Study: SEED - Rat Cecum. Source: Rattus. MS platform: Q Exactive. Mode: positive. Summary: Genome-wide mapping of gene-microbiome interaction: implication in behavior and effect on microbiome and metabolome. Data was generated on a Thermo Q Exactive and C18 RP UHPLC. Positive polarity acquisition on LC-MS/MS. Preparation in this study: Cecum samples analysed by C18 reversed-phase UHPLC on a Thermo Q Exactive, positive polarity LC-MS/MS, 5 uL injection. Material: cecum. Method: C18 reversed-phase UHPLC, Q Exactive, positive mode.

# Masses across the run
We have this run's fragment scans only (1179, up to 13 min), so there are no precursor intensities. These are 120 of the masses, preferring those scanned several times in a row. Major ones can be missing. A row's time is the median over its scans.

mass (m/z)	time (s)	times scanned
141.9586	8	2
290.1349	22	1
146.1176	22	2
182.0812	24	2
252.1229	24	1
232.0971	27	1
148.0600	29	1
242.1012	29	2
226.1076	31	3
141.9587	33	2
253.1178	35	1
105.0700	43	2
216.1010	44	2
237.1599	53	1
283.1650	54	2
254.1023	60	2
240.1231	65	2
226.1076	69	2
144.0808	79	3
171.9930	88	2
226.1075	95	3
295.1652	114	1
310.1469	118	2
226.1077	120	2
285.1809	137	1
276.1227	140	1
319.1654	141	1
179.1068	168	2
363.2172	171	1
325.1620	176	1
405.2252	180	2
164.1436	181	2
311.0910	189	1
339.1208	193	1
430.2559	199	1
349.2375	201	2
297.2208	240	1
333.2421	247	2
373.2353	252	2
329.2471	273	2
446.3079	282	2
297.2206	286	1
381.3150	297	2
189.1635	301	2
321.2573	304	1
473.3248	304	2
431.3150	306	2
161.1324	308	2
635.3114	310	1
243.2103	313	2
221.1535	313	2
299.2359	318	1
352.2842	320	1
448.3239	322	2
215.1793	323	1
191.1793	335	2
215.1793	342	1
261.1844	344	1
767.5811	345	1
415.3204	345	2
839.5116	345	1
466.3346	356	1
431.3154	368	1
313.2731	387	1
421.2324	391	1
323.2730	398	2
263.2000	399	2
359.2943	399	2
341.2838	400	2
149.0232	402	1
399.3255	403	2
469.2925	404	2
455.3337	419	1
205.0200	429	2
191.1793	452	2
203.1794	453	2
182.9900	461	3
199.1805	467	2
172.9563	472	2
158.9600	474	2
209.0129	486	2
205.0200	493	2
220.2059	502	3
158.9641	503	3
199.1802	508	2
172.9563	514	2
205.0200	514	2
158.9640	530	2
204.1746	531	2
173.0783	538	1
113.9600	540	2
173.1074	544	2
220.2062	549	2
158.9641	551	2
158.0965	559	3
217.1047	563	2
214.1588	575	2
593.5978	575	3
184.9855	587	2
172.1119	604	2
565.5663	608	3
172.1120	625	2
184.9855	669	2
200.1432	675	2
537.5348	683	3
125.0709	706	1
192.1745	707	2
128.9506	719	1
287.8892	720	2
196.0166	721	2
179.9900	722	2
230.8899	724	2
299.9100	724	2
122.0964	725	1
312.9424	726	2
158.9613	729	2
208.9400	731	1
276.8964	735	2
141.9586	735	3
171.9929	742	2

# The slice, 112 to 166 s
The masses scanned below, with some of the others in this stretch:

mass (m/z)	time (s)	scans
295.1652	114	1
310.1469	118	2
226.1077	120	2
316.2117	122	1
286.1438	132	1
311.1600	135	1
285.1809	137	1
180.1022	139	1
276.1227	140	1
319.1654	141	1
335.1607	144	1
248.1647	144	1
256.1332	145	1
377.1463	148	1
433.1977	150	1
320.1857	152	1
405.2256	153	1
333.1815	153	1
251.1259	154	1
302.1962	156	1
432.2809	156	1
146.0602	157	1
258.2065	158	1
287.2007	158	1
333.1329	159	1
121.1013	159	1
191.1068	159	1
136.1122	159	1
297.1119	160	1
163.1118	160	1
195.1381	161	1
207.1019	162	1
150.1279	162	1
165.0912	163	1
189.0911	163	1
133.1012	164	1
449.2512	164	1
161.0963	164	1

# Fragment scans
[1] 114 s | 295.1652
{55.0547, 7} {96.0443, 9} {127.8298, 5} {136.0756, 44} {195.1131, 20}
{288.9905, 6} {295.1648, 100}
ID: Composition C15H23N2O4+; not identified further.

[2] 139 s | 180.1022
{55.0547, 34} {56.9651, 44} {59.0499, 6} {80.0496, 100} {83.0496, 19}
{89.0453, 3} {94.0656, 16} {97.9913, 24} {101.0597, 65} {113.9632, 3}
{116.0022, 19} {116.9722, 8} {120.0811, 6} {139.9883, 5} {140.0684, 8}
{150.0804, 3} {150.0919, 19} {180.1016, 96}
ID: Composition C10H14NO2+; not identified further.
Candidates for C10H14NO2 [M]+, with the chance of each:
  carboxybutylpyridinium, O=C(O)CCCC[n+]1ccccc1 0.29
  other 0.71

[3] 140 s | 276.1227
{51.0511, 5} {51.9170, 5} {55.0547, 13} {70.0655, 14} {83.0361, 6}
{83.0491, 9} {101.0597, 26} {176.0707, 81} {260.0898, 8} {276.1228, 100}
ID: Composition C15H18NO4+; not identified further.

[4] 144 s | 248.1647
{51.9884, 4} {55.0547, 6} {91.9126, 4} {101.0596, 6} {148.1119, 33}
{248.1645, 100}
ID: Composition C15H22NO2+; not identified further.

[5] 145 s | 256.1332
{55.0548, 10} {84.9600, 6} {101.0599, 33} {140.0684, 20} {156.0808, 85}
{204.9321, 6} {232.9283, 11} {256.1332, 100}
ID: Likely formula C16H18NO2 ([M]+, ion C16H18NO2+). Likely class: Pyridines and derivatives.
Candidates for C16H18NO2 [M]+, with the chance of each:
  O=C(O)CCCC[n+]1ccc(-c2ccccc2)cc1 (in silico) 0.18
  O=C(O)CCCC[n+]1cccc(-c2ccccc2)c1 (in silico) 0.03
  other 0.79

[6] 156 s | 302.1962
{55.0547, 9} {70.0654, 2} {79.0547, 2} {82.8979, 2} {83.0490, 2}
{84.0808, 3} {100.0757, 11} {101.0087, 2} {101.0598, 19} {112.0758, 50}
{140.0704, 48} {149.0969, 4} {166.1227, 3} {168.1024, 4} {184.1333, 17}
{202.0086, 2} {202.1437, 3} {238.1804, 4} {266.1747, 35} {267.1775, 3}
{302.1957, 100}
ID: Likely formula C15H27NO5 ([M+H]+, ion C15H28NO5+). Likely class: Fatty Acyls.

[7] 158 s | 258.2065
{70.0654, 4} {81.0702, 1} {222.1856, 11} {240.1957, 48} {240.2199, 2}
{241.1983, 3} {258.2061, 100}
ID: Likely formula C14H27NO3 ([M+H]+, ion C14H28NO3+).
Candidates for C14H27NO3 [M+H]+, with the chance of each:
  CC1NC(CCCCCCCC(=O)O)CCC1O 0.21
  other 0.79

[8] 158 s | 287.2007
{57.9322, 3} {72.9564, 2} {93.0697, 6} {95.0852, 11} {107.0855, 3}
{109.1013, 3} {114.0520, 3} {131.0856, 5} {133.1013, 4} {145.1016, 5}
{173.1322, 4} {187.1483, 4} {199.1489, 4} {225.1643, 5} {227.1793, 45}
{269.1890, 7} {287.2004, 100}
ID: Composition C19H27O2+; not identified further.

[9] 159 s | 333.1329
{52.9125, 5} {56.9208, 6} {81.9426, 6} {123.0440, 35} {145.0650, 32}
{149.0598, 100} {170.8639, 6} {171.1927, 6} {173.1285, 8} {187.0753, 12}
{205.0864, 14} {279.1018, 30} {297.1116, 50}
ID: Composition C18H21O6+; not identified further.

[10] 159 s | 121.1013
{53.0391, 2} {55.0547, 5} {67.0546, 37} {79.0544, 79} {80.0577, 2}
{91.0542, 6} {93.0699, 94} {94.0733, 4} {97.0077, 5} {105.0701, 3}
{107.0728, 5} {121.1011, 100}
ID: Composition C9H13+; not identified further.

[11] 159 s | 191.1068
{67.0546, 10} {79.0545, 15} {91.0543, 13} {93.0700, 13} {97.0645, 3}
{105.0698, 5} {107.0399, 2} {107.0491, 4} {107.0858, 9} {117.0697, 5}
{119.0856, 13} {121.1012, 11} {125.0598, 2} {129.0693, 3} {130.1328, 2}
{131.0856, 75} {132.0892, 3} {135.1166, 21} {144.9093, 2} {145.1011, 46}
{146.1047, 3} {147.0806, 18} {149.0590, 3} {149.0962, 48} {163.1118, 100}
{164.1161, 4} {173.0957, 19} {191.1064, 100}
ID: Composition C12H15O2+; not identified further.

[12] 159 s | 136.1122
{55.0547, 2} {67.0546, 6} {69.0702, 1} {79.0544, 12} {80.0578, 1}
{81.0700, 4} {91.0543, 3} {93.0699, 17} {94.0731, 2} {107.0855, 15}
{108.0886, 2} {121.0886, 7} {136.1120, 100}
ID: Composition C9H14N+; not identified further.

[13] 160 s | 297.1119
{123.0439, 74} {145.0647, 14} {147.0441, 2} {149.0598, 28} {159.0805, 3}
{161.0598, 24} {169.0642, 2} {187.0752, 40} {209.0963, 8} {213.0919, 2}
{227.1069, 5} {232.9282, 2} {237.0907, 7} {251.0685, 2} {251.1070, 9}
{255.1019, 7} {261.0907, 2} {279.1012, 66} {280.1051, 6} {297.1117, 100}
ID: Composition C18H17O4+; not identified further.

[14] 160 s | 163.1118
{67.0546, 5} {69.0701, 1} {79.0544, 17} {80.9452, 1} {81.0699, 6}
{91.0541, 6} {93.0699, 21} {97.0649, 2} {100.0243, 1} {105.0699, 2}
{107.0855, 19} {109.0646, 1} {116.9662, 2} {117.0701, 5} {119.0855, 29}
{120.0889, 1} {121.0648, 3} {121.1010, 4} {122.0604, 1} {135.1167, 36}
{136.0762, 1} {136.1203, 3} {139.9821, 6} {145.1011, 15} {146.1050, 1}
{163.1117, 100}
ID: Composition C11H15O+; not identified further.

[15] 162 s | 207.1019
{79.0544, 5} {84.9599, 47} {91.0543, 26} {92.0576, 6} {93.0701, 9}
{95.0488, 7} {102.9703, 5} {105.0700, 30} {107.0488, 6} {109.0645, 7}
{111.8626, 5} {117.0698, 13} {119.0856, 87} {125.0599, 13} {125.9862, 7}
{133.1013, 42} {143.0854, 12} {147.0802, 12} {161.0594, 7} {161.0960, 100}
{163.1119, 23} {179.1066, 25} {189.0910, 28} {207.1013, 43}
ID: Composition C12H15O3+; not identified further.
Candidates for C12H14O3 [M+H]+, with the chance of each:
  4-methyl-2-oxatricyclo[6.3.1.04,12]dodec-7-ene-3,9-dione, CC12CCC=C3C(=O)CCC(OC1=O)C32 0.08
  3a,4,5,6,9,10-hexahydro-1H-benzo[d][1]benzofuran-2,8-dione, O=C1C=C2CCCC3OC(=O)CC23CC1 0.08
  CC12CCC(=O)C1C1(C=CC(=O)O1)CC2 0.06
  other 0.78

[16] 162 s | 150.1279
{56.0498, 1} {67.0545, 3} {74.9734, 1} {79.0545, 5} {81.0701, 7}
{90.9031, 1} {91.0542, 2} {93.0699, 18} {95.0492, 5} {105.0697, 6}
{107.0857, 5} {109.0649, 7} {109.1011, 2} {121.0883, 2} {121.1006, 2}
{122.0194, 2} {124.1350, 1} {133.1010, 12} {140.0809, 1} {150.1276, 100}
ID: Composition C10H16N+; not identified further.

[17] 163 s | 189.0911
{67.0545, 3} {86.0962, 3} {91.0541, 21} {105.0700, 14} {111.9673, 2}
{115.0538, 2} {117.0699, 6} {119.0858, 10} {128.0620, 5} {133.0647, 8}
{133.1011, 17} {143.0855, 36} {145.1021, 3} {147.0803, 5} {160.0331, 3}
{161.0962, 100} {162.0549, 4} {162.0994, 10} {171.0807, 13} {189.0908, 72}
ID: Composition C12H13O2+; not identified further.
Candidates for C12H14O3 [M+H-H2O]+, with the chance of each:
  7-(5-oxocyclopenten-1-yl)hept-5-ynoic acid, O=C(O)CCCC#CCC1=CCCC1=O 0.07
  9-butylidene-8,10-dioxatricyclo[4.3.1.01,6]dec-4-en-7-one, CCCC=C1OC(=O)C23C=CCCC12O3 0.03
  other 0.90

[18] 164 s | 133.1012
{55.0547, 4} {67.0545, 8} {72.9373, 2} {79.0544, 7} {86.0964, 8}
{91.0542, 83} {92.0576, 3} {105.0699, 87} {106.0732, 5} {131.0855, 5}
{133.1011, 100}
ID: Composition C10H13+; not identified further.

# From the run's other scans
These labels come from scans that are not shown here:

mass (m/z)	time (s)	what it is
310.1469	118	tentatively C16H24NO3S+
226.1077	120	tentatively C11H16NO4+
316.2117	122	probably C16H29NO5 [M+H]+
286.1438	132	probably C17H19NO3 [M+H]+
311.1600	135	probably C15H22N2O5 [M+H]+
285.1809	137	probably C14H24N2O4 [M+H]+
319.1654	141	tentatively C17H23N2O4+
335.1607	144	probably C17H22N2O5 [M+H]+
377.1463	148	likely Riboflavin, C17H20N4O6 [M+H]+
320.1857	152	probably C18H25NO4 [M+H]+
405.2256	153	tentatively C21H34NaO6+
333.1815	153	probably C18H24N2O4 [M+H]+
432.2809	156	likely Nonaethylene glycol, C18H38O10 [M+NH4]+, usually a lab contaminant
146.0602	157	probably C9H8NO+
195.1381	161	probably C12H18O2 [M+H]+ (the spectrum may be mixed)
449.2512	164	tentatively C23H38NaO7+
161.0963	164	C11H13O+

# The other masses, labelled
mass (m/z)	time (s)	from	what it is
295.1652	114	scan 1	C15H23N2O4+
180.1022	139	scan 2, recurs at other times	C10H14NO2+ (perhaps background, or a peak's tail)
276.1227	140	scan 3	C15H18NO4+
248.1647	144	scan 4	C15H22NO2+
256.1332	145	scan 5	probably C16H18NO2 [M]+
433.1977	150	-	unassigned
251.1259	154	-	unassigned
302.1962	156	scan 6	probably C15H27NO5 [M+H]+
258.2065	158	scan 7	probably C14H27NO3 [M+H]+
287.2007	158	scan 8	C19H27O2+
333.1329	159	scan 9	C18H21O6+
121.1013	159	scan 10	C9H13+
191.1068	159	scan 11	C12H15O2+
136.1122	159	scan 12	C9H14N+
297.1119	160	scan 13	C18H17O4+
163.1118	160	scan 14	C11H15O+
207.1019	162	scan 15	C12H15O3+
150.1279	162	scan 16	C10H16N+
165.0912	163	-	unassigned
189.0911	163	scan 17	C12H13O2+
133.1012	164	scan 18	C10H13+